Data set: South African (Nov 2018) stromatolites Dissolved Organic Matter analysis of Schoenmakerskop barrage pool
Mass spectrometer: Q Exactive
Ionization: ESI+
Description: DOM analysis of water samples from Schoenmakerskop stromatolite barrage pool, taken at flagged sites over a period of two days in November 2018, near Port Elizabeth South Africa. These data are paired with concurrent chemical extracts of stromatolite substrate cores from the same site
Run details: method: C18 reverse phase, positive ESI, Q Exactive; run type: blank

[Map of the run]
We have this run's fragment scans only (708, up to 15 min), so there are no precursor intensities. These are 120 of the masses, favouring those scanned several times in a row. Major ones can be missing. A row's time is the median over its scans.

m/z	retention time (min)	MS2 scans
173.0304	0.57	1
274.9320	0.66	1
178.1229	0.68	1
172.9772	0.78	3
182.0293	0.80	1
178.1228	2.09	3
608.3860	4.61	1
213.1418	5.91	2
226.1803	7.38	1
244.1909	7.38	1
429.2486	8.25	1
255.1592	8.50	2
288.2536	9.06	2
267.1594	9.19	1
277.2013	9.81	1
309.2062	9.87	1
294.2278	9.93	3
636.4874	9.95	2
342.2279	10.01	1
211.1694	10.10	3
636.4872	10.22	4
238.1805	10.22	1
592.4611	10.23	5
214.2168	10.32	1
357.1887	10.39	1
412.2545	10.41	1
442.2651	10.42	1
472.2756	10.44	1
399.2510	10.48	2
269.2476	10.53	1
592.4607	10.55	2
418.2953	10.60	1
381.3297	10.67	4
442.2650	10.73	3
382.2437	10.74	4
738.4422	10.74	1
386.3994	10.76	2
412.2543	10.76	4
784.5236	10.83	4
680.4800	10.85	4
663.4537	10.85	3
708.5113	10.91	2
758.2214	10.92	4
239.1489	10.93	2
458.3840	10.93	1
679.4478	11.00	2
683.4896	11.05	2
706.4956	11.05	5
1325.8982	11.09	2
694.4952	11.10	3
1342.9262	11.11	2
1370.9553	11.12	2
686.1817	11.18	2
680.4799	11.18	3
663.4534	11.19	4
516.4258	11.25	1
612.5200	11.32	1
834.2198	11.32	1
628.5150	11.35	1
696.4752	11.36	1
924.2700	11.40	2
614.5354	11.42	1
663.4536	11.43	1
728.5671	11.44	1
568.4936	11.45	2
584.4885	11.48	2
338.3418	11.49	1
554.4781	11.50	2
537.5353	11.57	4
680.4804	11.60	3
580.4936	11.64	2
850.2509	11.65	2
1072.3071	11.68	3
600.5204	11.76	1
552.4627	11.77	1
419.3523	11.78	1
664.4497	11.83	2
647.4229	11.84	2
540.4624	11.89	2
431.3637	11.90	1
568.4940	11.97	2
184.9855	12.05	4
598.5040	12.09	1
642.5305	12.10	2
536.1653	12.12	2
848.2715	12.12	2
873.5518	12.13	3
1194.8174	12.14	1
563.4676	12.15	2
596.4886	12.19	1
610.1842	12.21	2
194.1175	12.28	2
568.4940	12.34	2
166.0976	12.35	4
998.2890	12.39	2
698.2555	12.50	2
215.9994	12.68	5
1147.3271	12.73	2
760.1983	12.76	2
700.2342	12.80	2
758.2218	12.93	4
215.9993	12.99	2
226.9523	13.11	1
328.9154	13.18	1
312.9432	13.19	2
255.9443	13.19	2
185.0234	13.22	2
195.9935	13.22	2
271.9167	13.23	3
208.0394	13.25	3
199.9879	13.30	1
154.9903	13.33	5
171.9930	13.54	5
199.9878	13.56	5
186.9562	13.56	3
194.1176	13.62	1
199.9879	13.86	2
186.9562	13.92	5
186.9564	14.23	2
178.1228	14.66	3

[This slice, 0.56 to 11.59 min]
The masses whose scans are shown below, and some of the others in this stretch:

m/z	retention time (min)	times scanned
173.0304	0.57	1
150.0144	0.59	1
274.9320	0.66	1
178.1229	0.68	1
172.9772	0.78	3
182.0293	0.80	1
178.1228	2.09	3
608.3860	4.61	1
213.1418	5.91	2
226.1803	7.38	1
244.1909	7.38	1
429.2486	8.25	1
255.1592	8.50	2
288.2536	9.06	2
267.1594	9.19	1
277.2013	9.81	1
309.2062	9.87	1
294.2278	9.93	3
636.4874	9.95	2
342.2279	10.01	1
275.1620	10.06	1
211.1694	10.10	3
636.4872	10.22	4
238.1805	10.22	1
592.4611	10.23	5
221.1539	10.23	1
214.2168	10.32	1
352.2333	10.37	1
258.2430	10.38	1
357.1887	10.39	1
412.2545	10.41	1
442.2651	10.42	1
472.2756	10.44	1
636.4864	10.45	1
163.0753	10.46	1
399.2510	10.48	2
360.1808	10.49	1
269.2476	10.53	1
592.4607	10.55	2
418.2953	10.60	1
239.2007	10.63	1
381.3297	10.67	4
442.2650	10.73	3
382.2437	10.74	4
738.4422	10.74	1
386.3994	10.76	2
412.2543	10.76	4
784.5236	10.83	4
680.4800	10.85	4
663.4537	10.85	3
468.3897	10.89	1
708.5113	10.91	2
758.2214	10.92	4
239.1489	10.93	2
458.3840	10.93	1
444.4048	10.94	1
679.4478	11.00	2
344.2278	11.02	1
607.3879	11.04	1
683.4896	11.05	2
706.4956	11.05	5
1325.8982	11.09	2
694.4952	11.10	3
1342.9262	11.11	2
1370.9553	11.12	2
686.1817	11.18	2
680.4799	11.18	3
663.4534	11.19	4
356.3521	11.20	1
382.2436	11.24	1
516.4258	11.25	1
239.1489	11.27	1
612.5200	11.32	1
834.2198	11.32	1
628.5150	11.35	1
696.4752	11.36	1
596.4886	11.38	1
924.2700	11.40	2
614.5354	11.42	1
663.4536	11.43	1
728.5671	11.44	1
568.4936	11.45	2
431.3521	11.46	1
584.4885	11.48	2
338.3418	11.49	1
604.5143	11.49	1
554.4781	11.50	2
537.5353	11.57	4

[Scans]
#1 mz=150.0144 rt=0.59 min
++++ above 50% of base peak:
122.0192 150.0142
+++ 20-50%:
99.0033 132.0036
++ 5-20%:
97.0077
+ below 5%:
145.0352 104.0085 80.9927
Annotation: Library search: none. No formula scored well. Losses from the precursor: H2O to 132.0036, CO to 122.0192.

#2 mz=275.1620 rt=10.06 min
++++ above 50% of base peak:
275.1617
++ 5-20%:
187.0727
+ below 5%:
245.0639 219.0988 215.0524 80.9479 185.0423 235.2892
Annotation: Tentative composition C15H24NaO3+.
Annotated peaks: 187.0727: C10H12NaO2+ (C5H12O lost); 219.0988: C11H16NaO3+ (C4H8 lost); 275.1617: C15H24NaO3+ (precursor)

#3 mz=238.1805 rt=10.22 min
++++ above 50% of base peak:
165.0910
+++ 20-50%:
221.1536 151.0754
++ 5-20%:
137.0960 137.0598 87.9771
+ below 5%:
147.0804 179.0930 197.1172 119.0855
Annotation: Composition C14H24NO2+; not identified further.
Annotated peaks: 137.0598: C8H9O2+ (C6H15N lost); 137.0960: C9H13O+ (C5H11NO lost); 151.0754: C9H11O2+ (C5H13N lost); 165.0910: C10H13O2+ (C4H11N lost); 221.1536: C14H21O2+ (NH3 lost)

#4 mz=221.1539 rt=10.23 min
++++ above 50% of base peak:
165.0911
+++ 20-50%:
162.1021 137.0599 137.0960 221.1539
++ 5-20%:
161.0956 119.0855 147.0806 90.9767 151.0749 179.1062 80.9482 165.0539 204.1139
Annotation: [M+H]+ of C14H20O2; best candidate, uncertain: 2,6-Di-tert-butyl-1,4-benzoquinone, CC(C)(C)C1=CC(=O)C=C(C(C)(C)C)C1=O.
Ranked candidates for C14H20O2 [M+H]+: 2,6-Di-tert-butyl-1,4-benzoquinone, CC(C)(C)C1=CC(=O)C=C(C(C)(C)C)C1=O 60%; CC(C)(C)C1=CC(=O)C(C(C)(C)C)=CC1=O 7%; 2,2,5,7,8-Pentamethyl-6-chromanol, Cc1c(C)c2c(c(C)c1O)CCC(C)(C)O2 6%; 2,6-di(butan-2-yl)cyclohexa-2,5-diene-1,4-dione, CCC(C)C1=CC(=O)C=C(C(C)CC)C1=O 4%; none of these 23%
Annotated peaks: 119.0855: C9H11+ (C5H10O2 lost); 137.0599: C8H9O2+ (C6H12 lost); 137.0960: C9H13O+ (C5H8O lost); 147.0806: C10H11O+ (C4H10O lost); 151.0749: C9H11O2+ (C5H10 lost); 161.0956: C11H13O+ (C3H8O lost); 165.0911: C10H13O2+ (C4H8 lost); 179.1062: C11H15O2+ (C3H6 lost); 221.1539: C14H21O2+ (precursor)

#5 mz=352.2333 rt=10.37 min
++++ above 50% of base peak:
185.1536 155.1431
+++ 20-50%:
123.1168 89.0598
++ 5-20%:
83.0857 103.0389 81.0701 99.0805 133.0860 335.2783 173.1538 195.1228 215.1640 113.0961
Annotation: Likely formula C16H30O7 ([M+NH4]+, ion C16H34NO7+). Class: Carboxylic acids and derivatives.
Annotated peaks: 81.0701: C6H9+; 83.0857: C6H11+; 89.0598: C4H9O2+; 99.0805: C6H11O+; 103.0389: C4H7O3+; 113.0961: C7H13O+; 123.1168: C9H15+; 133.0860: C6H13O3+; 155.1431: C10H19O+ (C6H15NO6 lost); 173.1538: C10H21O2+ (C6H13NO5 lost); 185.1536: C11H21O2+ (C5H13NO5 lost); 195.1228: C8H19O5+ (C8H15NO2 lost); 215.1640: C12H23O3+ (C4H11NO4 lost)

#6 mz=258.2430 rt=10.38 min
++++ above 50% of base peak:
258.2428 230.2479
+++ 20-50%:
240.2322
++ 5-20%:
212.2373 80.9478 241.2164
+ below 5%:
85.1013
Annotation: Likely formula C15H31NO2 ([M+H]+, ion C15H32NO2+).
Annotated peaks: 212.2373: C14H30N+ (CH2O2 lost); 230.2479: C14H32NO+ (CO lost); 240.2322: C15H30NO+ (H2O lost); 241.2164: C15H29O2+ (NH3 lost); 258.2428: C15H32NO2+ (precursor)

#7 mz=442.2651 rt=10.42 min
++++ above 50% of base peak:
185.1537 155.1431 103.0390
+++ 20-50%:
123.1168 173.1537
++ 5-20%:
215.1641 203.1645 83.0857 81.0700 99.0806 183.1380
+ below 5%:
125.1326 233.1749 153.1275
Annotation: Composition C19H40NO10+; not identified further.
Annotated peaks: 81.0700: C6H9+; 83.0857: C6H11+; 99.0806: C6H11O+; 103.0390: C4H7O3+; 123.1168: C9H15+; 125.1326: C9H17+; 155.1431: C10H19O+; 173.1537: C10H21O2+; 183.1380: C11H19O2+; 185.1537: C11H21O2+; 203.1645: C11H23O3+; 215.1641: C12H23O3+

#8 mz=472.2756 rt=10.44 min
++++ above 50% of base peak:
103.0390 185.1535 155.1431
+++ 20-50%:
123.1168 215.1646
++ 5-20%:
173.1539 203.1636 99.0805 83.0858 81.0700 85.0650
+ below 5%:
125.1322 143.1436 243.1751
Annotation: Likely formula C20H38O11 ([M+NH4]+, ion C20H42NO11+).
Annotated peaks: 81.0700: C6H9+; 83.0858: C6H11+; 85.0650: C5H9O+; 99.0805: C6H11O+; 103.0390: C4H7O3+; 123.1168: C9H15+; 125.1322: C9H17+; 155.1431: C10H19O+; 173.1539: C10H21O2+; 185.1535: C11H21O2+; 203.1636: C11H23O3+; 215.1646: C12H23O3+

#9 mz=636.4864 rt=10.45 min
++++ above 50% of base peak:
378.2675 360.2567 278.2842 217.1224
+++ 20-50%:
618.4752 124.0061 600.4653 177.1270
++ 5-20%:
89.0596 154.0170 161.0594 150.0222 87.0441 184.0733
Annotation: Likely formula C34H69NO7S ([M+H]+, ion C34H70NO7S+).
Annotated peaks: 87.0441: C4H7O2+; 124.0061: C2H6NO3S+; 150.0222: C4H8NO3S+; 154.0170: C3H8NO4S+; 161.0594: C10H9O2+; 177.1270: C12H17O+; 217.1224: C14H17O2+; 278.2842: C19H36N+; 360.2567: C19H38NO3S+; 378.2675: C19H40NO4S+; 600.4653: C34H66NO5S+ (2 H2O lost); 618.4752: C34H68NO6S+ (H2O lost)

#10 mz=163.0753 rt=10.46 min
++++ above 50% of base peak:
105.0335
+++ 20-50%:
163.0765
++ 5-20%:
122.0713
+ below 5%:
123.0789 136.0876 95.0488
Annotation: Likely formula C10H10O2 ([M+H]+, ion C10H11O2+).
Annotated peaks: 105.0335: C7H5O+ (C3H6O lost); 163.0765: C10H11O2+ (precursor)

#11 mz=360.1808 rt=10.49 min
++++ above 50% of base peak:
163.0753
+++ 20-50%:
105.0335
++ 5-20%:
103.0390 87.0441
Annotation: Composition C20H26NO5+; not identified further.
Annotated peaks: 87.0441: C4H7O2+; 103.0390: C4H7O3+; 105.0335: C7H5O+; 163.0753: C10H11O2+ (C10H15NO3 lost)

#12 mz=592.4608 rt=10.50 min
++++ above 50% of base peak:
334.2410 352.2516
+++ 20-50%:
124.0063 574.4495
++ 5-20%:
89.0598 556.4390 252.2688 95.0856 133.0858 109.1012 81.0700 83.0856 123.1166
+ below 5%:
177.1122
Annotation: Likely formula C32H65NO6S ([M+H]+, ion C32H66NO6S+). Class: Fatty Acyls.
Ranked candidates for C32H65NO6S [M+H]+: CC(C)CCCCCCCCCCCC(O)C(CS(=O)(=O)O)NC(=O)C(O)CCCCCCCCCCC(C)C 23%; CCCCCCCCCCCCCCC(O)C(CS(=O)(=O)O)NC(=O)C(O)CCCCCCCCCCCCC 3%; none of these 74%
Annotated peaks: 81.0700: C6H9+; 83.0856: C6H11+; 95.0856: C7H11+; 109.1012: C8H13+; 123.1166: C9H15+; 124.0063: C2H6NO3S+; 252.2688: C17H34N+; 334.2410: C17H36NO3S+; 352.2516: C17H38NO4S+; 556.4390: C32H62NO4S+ (2 H2O lost); 574.4495: C32H64NO5S+ (H2O lost)

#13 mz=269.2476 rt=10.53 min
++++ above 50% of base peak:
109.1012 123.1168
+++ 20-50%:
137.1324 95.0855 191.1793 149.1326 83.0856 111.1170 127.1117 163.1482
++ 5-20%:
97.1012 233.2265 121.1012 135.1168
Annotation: Likely formula C17H32O2 ([M+H]+, ion C17H33O2+).
Annotated peaks: 83.0856: C6H11+ (C11H22O2 lost); 95.0855: C7H11+ (C10H22O2 lost); 97.1012: C7H13+ (C10H20O2 lost); 109.1012: C8H13+ (C9H20O2 lost); 111.1170: C8H15+ (C9H18O2 lost); 121.1012: C9H13+; 123.1168: C9H15+ (C8H18O2 lost); 127.1117: C8H15O+ (C9H18O lost); 135.1168: C10H15+; 137.1324: C10H17+ (C7H16O2 lost); 191.1793: C14H23+; 233.2265: C17H29+ (2 H2O lost)

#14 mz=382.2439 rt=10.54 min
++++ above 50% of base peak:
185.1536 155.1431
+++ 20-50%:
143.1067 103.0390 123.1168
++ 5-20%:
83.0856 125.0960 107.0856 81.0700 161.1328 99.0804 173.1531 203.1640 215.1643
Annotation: Likely formula C17H32O8 ([M+NH4]+, ion C17H36NO8+).
Annotated peaks: 81.0700: C6H9+; 83.0856: C6H11+; 99.0804: C6H11O+; 103.0390: C4H7O3+; 107.0856: C8H11+; 123.1168: C9H15+; 125.0960: C8H13O+; 143.1067: C8H15O2+; 155.1431: C10H19O+; 161.1328: C12H17+; 173.1531: C10H21O2+; 185.1536: C11H21O2+ (C6H15NO6 lost); 203.1640: C11H23O3+ (C6H13NO5 lost); 215.1643: C12H23O3+ (C5H13NO5 lost)

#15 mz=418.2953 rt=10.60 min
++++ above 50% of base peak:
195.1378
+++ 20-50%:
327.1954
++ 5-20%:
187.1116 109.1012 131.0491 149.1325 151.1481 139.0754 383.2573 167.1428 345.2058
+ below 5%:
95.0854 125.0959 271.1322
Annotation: Likely formula C25H36O4 ([M+NH4]+, ion C25H40NO4+).
Annotated peaks: 109.1012: C8H13+; 131.0491: C9H7O+; 139.0754: C8H11O2+; 149.1325: C11H17+; 151.1481: C11H19+; 167.1428: C11H19O+; 187.1116: C13H15O+; 195.1378: C12H19O2+; 345.2058: C21H29O4+ (C4H11N lost); 383.2573: C25H35O3+ (H2O + NH3 lost)

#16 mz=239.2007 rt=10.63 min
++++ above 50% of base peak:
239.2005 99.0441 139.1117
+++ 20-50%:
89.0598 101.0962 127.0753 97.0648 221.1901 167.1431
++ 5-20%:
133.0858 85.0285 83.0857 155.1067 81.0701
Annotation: Composition C15H27O2+; not identified further.
Annotated peaks: 81.0701: C6H9+ (C9H18O2 lost); 83.0857: C6H11+ (C9H16O2 lost); 85.0285: C4H5O2+ (C11H22 lost); 97.0648: C6H9O+ (C9H18O lost); 99.0441: C5H7O2+ (C10H20 lost); 101.0962: C6H13O+ (C9H14O lost); 127.0753: C7H11O2+ (C8H16 lost); 139.1117: C9H15O+ (C6H12O lost); 155.1067: C9H15O2+ (C6H12 lost); 167.1431: C11H19O+ (C4H8O lost); 221.1901: C15H25O+ (H2O lost); 239.2005: C15H27O2+ (precursor)

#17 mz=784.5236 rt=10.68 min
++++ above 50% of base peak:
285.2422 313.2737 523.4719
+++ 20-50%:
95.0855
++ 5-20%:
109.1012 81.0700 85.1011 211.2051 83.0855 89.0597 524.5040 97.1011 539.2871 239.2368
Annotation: Fragments are those of a sulfoquinovosyldiacylglycerol. Mass fits SQDG 14:0_16:0, C39H74O12S, as [M+NH4]+.
Annotated peaks: 81.0700: C6H9+; 83.0855: C6H11+; 85.1011: C6H13+; 89.0597: C4H9O2+; 95.0855: C7H11+; 97.1011: C7H13+; 109.1012: C8H13+; 211.2051: C14H27O+; 239.2368: C16H31O+; 285.2422: C17H33O3+; 313.2737: C19H37O3+; 523.4719: C33H63O4+; 524.5040: C33H66NO3+; 539.2871: C25H47O10S+

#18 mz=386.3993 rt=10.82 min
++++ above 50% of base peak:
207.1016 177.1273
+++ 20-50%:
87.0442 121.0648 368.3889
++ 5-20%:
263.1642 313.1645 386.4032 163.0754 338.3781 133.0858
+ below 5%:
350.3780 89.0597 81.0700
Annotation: Tentative composition C24H52NO2+.

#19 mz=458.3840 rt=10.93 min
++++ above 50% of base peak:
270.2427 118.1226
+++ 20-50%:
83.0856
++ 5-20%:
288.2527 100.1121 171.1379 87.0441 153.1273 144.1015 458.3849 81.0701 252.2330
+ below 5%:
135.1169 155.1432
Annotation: Composition C26H52NO5+; not identified further. Class: Fatty Acyls.
Annotated peaks: 81.0701: C6H9+; 83.0856: C6H11+; 87.0441: C4H7O2+; 100.1121: C6H14N+; 118.1226: C6H16NO+; 135.1169: C10H15+; 144.1015: C7H14NO2+; 153.1273: C10H17O+; 155.1432: C10H19O+; 171.1379: C10H19O2+; 252.2330: C16H30NO+; 270.2427: C16H32NO2+ (C10H20O3 lost); 288.2527: C16H34NO3+ (C10H18O2 lost); 458.3849: C26H52NO5+ (precursor)

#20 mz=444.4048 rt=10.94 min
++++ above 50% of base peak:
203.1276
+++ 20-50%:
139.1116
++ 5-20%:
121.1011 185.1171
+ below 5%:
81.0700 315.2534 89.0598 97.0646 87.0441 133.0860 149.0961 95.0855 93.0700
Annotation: Likely formula C26H50O4 ([M+NH4]+, ion C26H54NO4+). Class: Fatty Acyls.
Ranked candidates for C26H50O4 [M+NH4]+: Dioctyl sebacate, CCCCCCCCOC(=O)CCCCCCCCC(=O)OCCCCCCCC 27%; dioctan-3-yl decanedioate, CCCCCC(CC)OC(=O)CCCCCCCCC(=O)OC(CC)CCCCC 6%; 10-O-octan-3-yl 1-O-octyl decanedioate, CCCCCCCCOC(=O)CCCCCCCCC(=O)OC(CC)CCCCC 5%; bis (2ethylhexyl) sebacate, CCCCC(CC)COC(=O)CCCCCCCCC(=O)OCC(CC)CCCC 5%; dioctan-2-yl decanedioate, CCCCCCC(C)OC(=O)CCCCCCCCC(=O)OC(C)CCCCCC 4%; none of these 53%
Annotated peaks: 81.0700: C6H9+; 121.1011: C9H13+; 139.1116: C9H15O+; 185.1171: C10H17O3+; 203.1276: C10H19O4+; 315.2534: C18H35O4+ (C8H19N lost)

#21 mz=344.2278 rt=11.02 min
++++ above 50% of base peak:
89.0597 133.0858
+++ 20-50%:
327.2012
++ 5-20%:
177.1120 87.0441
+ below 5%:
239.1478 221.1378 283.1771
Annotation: heptaethylene glycol, OCCOCCOCCOCCOCCOCCOCCO or a close isomer (C14H30O8, [M+NH4]+). Class: Organooxygen compounds.
Ranked candidates for C14H30O8 [M+NH4]+: heptaethylene glycol, OCCOCCOCCOCCOCCOCCOCCO 48%; none of these 52%
Annotated peaks: 87.0441: C4H7O2+; 89.0597: C4H9O2+; 133.0858: C6H13O3+; 177.1120: C8H17O4+; 327.2012: C14H31O8+ (NH3 lost)

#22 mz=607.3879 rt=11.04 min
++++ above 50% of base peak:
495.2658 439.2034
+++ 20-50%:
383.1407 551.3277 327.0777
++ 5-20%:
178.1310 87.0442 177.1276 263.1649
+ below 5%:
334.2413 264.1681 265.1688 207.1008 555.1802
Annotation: Likely formula C38H55O4P ([M+H]+, ion C38H56O4P+).
Ranked candidates for C38H55O4P [M+H]+: CC(C)(C)c1ccc(OP(=O)(Oc2ccc(C(C)(C)C)cc2C(C)(C)C)Oc2ccc(C(C)(C)C)cc2C(C)(C)C)cc1 (in silico) 16%; (2-tert-butylphenyl) bis(2,4-ditert-butylphenyl) phosphate, CC(C)(C)c1ccc(OP(=O)(Oc2ccccc2C(C)(C)C)Oc2ccc(C(C)(C)C)cc2C(C)(C)C)c(C(C)(C)C)c1 4%; none of these 80%
Annotated peaks: 177.1276: C12H17O+; 327.0777: C18H16O4P+; 383.1407: C22H24O4P+; 439.2034: C26H32O4P+ (C12H24 lost); 495.2658: C30H40O4P+ (C8H16 lost); 551.3277: C34H48O4P+ (C4H8 lost)

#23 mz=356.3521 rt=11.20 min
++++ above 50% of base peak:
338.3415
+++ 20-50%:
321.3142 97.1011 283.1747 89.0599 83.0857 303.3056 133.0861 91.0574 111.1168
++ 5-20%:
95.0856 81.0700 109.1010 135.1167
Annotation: Composition C22H46NO2+; not identified further.
Annotated peaks: 81.0700: C6H9+; 83.0857: C6H11+; 95.0856: C7H11+; 97.1011: C7H13+; 109.1010: C8H13+; 111.1168: C8H15+; 135.1167: C10H15+; 303.3056: C22H39+ (2 H2O + NH3 lost); 321.3142: C22H41O+ (H2O + NH3 lost); 338.3415: C22H44NO+ (H2O lost)

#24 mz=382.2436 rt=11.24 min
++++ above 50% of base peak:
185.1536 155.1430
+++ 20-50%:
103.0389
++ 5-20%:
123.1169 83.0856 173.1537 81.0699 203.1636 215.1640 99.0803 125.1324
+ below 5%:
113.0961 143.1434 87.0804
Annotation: Likely formula C17H32O8 ([M+NH4]+, ion C17H36NO8+).
Annotated peaks: 81.0699: C6H9+; 83.0856: C6H11+; 99.0803: C6H11O+; 103.0389: C4H7O3+; 113.0961: C7H13O+; 123.1169: C9H15+; 125.1324: C9H17+; 155.1430: C10H19O+; 173.1537: C10H21O2+; 185.1536: C11H21O2+ (C6H15NO6 lost); 203.1636: C11H23O3+ (C6H13NO5 lost); 215.1640: C12H23O3+ (C5H13NO5 lost)

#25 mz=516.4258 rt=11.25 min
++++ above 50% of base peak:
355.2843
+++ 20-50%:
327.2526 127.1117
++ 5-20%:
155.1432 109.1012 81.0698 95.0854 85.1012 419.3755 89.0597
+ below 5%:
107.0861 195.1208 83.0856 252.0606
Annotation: Likely formula C29H54O6 ([M+NH4]+, ion C29H58NO6+). Class: Glycerolipids.
Annotated peaks: 81.0698: C6H9+; 85.1012: C6H13+; 95.0854: C7H11+; 109.1012: C8H13+; 127.1117: C8H15O+; 155.1432: C10H19O+; 327.2526: C19H35O4+ (C10H23NO2 lost); 355.2843: C21H39O4+ (C8H19NO2 lost)

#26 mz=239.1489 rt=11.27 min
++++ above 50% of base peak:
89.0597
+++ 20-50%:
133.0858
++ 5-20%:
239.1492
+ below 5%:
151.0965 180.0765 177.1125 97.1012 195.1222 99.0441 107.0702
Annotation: [M+H]+ of C10H22O6; probably pentaethylene glycol, OCCOCCOCCOCCOCCO or a near isomer. Class: Organooxygen compounds.
Ranked candidates for C10H22O6 [M+H]+: pentaethylene glycol, OCCOCCOCCOCCOCCO 45%; none of these 55%
Annotated peaks: 89.0597: C4H9O2+ (C6H14O4 lost); 133.0858: C6H13O3+ (C4H10O3 lost); 151.0965: C6H15O4+ (C4H8O2 lost); 239.1492: C10H23O6+ (precursor)

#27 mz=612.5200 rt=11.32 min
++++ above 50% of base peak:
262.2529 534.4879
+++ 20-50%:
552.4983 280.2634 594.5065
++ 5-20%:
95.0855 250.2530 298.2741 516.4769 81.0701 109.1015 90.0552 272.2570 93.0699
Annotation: Likely formula C36H69NO6 ([M+H]+, ion C36H70NO6+).
Annotated peaks: 81.0701: C6H9+; 90.0552: C3H8NO2+; 93.0699: C7H9+; 95.0855: C7H11+; 109.1015: C8H13+; 250.2530: C17H32N+; 262.2529: C18H32N+; 280.2634: C18H34NO+; 298.2741: C18H36NO2+; 516.4769: C34H62NO2+; 534.4879: C34H64NO3+ (C2H6O3 lost); 552.4983: C34H66NO4+ (C2H4O2 lost); 594.5065: C36H68NO5+ (H2O lost)

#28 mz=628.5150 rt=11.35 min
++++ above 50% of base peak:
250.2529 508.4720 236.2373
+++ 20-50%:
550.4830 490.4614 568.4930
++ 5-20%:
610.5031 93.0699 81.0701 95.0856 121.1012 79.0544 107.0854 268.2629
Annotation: Likely formula C36H69NO7 ([M+H]+, ion C36H70NO7+). Class: Carboxylic acids and derivatives.
Annotated peaks: 79.0544: C6H7+; 81.0701: C6H9+; 93.0699: C7H9+; 95.0856: C7H11+; 107.0854: C8H11+; 121.1012: C9H13+; 236.2373: C16H30N+; 250.2529: C17H32N+; 268.2629: C17H34NO+; 490.4614: C32H60NO2+ (C4H10O5 lost); 508.4720: C32H62NO3+ (C4H8O4 lost); 550.4830: C34H64NO4+ (C2H6O3 lost); 568.4930: C34H66NO5+ (C2H4O2 lost); 610.5031: C36H68NO6+ (H2O lost)

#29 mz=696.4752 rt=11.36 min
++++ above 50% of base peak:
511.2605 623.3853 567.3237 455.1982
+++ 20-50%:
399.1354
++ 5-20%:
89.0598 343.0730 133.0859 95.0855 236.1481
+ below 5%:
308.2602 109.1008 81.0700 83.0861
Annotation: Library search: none. No formula scored well. Fragments with one fitting formula: 133.0859 C6H13O3+, 95.0855 C7H11+, 89.0598 C4H9O2+. Commonly read as 89.0598 (polyethylene glycol unit), though other structures fit.

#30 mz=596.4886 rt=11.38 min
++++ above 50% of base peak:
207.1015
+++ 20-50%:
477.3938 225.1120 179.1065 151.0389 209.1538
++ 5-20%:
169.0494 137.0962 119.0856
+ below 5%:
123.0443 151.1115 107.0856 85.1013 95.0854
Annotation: Likely formula C35H62O6 ([M+NH4]+, ion C35H66NO6+).
Annotated peaks: 119.0856: C9H11+; 123.0443: C7H7O2+; 137.0962: C9H13O+; 151.0389: C8H7O3+; 151.1115: C10H15O+; 169.0494: C8H9O4+; 179.1065: C11H15O2+; 207.1015: C12H15O3+; 209.1538: C13H21O2+; 225.1120: C12H17O4+; 477.3938: C30H53O4+ (C5H13NO2 lost)

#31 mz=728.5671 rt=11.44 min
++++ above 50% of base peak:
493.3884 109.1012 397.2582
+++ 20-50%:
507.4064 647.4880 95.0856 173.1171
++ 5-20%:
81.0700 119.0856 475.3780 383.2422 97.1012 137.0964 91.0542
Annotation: Likely formula C41H74O9 ([M+NH4]+, ion C41H78NO9+). Class: Glycerolipids.
Annotated peaks: 81.0700: C6H9+; 91.0542: C7H7+; 95.0856: C7H11+; 97.1012: C7H13+; 109.1012: C8H13+; 119.0856: C9H11+; 137.0964: C9H13O+; 173.1171: C9H17O3+; 383.2422: C21H35O6+; 397.2582: C22H37O6+; 493.3884: C30H53O5+; 507.4064: C31H55O5+; 647.4880: C39H67O7+

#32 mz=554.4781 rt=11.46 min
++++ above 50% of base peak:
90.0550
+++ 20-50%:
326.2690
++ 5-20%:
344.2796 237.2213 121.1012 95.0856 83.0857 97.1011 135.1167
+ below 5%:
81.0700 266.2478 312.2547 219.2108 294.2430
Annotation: Composition C33H64NO5+; not identified further. Class: Carboxylic acids and derivatives.
Annotated peaks: 81.0700: C6H9+; 83.0857: C6H11+; 90.0550: C3H8NO2+; 95.0856: C7H11+; 97.1011: C7H13+; 121.1012: C9H13+; 135.1167: C10H15+; 219.2108: C16H27+; 237.2213: C16H29O+; 266.2478: C17H32NO+; 326.2690: C19H36NO3+; 344.2796: C19H38NO4+

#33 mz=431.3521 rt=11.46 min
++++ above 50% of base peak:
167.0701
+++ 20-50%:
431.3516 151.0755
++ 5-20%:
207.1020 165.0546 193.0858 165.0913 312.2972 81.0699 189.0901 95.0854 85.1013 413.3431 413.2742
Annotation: Composition C28H47O3+; not identified further.
Annotated peaks: 81.0699: C6H9+; 85.1013: C6H13+; 95.0854: C7H11+; 151.0755: C9H11O2+; 165.0546: C9H9O3+; 165.0913: C10H13O2+; 167.0701: C9H11O3+; 189.0901: C12H13O2+; 193.0858: C11H13O3+; 207.1020: C12H15O3+; 413.3431: C28H45O2+ (H2O lost); 431.3516: C28H47O3+ (precursor)

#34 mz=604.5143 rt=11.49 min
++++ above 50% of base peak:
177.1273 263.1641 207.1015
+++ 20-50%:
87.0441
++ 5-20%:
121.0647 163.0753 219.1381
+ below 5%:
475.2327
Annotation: Formula only (level 4): ion C34H70NO7+; adduct uncertain.
Annotated peaks: 87.0441: C4H7O2+; 121.0647: C8H9O+; 163.0753: C10H11O2+; 177.1273: C12H17O+; 207.1015: C12H15O3+; 219.1381: C14H19O2+; 263.1641: C16H23O3+

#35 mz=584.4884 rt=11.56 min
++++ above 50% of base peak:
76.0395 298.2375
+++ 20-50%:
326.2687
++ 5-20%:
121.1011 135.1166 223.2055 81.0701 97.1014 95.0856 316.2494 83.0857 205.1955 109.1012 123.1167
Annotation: Composition C34H66NO6+; not identified further. Class: Carboxylic acids and derivatives.
Annotated peaks: 76.0395: C2H6NO2+; 81.0701: C6H9+; 83.0857: C6H11+; 95.0856: C7H11+; 97.1014: C7H13+; 109.1012: C8H13+; 121.1011: C9H13+; 123.1167: C9H15+; 135.1166: C10H15+; 205.1955: C15H25+; 223.2055: C15H27O+; 298.2375: C17H32NO3+; 316.2494: C17H34NO4+; 326.2687: C19H36NO3+

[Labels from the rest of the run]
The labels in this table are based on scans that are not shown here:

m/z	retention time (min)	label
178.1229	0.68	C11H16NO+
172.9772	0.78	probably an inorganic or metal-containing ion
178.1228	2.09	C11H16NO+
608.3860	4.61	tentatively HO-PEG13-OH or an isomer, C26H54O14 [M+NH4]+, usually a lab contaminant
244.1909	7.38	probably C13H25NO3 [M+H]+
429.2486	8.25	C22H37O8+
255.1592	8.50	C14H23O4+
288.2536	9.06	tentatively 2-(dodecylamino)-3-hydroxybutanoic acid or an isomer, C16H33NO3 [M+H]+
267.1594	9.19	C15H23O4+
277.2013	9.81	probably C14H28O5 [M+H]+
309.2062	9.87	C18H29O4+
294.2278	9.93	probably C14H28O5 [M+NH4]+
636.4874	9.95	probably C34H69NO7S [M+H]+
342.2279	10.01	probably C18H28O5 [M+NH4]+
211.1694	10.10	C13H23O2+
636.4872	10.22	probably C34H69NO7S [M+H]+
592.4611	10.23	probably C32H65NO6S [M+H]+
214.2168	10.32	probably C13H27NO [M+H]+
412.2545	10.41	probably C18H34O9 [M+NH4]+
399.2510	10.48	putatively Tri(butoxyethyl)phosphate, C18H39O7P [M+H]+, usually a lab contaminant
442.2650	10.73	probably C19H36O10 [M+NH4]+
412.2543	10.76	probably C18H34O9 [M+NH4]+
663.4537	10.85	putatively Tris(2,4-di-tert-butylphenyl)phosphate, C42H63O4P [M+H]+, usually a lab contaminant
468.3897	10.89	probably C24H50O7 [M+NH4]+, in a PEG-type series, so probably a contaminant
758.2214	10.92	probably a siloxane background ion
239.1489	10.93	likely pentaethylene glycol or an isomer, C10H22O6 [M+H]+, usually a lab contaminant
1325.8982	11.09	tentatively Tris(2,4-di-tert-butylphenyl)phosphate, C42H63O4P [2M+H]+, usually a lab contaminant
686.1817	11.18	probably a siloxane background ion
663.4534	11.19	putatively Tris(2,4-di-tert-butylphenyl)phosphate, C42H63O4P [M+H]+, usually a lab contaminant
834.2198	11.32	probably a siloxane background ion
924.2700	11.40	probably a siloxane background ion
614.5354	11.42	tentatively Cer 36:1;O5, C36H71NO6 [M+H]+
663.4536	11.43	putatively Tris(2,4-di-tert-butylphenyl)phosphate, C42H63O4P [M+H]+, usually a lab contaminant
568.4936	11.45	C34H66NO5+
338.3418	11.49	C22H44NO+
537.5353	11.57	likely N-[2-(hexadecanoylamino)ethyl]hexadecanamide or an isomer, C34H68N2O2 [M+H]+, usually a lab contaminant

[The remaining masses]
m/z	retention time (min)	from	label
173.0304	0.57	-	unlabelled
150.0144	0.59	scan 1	unlabelled
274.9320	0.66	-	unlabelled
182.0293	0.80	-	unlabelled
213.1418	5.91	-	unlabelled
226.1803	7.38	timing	probably [M+H-H2O]+ of the molecule that gives 244.1909 (C13H25NO3)
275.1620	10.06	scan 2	tentatively C15H24NaO3+
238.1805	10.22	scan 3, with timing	probably [M+NH4]+ of the molecule that gives 221.1539 (tentatively 2,6-Di-tert-butyl-1,4-benzoquinone), usually a lab contaminant
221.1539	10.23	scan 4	tentatively 2,6-Di-tert-butyl-1,4-benzoquinone, C14H20O2 [M+H]+, usually a lab contaminant
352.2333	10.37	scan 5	probably C16H30O7 [M+NH4]+
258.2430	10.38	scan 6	probably C15H31NO2 [M+H]+
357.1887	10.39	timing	probably [M+Na]+ of the molecule that gives 352.2333 (C16H30O7)
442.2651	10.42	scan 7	C19H40NO10+
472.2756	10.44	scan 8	probably C20H38O11 [M+NH4]+
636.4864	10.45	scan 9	probably C34H69NO7S [M+H]+
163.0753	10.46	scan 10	probably C10H10O2 [M+H]+
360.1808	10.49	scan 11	C20H26NO5+
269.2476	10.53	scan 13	probably C17H32O2 [M+H]+
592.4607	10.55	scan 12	probably C32H65NO6S [M+H]+
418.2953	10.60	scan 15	probably C25H36O4 [M+NH4]+
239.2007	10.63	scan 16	C15H27O2+
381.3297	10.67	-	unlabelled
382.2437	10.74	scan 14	probably C17H32O8 [M+NH4]+
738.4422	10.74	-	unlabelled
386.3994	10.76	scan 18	tentatively C24H52NO2+
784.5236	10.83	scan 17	SQDG 14:0_16:0, C39H74O12S [M+NH4]+
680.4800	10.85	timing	probably [M+NH4]+ of the molecule that gives 663.4537 (putatively Tris(2,4-di-tert-butylphenyl)phosphate), usually a lab contaminant
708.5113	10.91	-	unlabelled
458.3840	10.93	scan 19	C26H52NO5+
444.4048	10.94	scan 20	probably C26H50O4 [M+NH4]+
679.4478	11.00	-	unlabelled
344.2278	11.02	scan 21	heptaethylene glycol or an isomer, C14H30O8 [M+NH4]+, usually a lab contaminant
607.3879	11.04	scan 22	probably C38H55O4P [M+H]+
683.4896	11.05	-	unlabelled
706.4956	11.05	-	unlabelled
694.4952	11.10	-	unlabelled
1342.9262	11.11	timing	probably [2M+NH4]+ of the molecule that gives 663.4534 (putatively Tris(2,4-di-tert-butylphenyl)phosphate), usually a lab contaminant
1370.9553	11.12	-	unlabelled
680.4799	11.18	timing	probably [M+NH4]+ of the molecule that gives 663.4534 (putatively Tris(2,4-di-tert-butylphenyl)phosphate), usually a lab contaminant
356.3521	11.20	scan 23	C22H46NO2+
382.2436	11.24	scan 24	probably C17H32O8 [M+NH4]+
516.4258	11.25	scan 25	probably C29H54O6 [M+NH4]+
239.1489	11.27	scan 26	likely pentaethylene glycol or an isomer, C10H22O6 [M+H]+, usually a lab contaminant
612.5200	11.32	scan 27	probably C36H69NO6 [M+H]+
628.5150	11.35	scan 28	probably C36H69NO7 [M+H]+
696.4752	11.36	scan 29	unlabelled
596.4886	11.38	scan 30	probably C35H62O6 [M+NH4]+
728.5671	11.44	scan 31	probably C41H74O9 [M+NH4]+
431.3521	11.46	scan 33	C28H47O3+
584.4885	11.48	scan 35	C34H66NO6+
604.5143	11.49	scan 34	C34H70NO7+
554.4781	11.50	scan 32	C33H64NO5+

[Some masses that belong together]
- At 7.38 min, 2 masses probably come from one molecule, C13H25NO3: 244.1909 [M+H]+ and 226.1803 [M+H-H2O]+.
- At 10.23 min, 2 masses probably come from one molecule, tentatively 2,6-Di-tert-butyl-1,4-benzoquinone (C14H20O2), usually a lab contaminant: 221.1539 [M+H]+ and 238.1805 [M+NH4]+.
- At 10.37 min, 2 masses probably come from one molecule, C16H30O7: 352.2333 [M+NH4]+ and 357.1887 [M+Na]+.
- At 10.85 min, 2 masses probably come from one molecule, putatively Tris(2,4-di-tert-butylphenyl)phosphate (C42H63O4P), usually a lab contaminant: 663.4537 [M+H]+ and 680.4800 [M+NH4]+.
- At 11.19 min, 3 masses probably come from one molecule, putatively Tris(2,4-di-tert-butylphenyl)phosphate (C42H63O4P), usually a lab contaminant: 663.4534 [M+H]+, 680.4799 [M+NH4]+ and 1342.9262 [2M+NH4]+.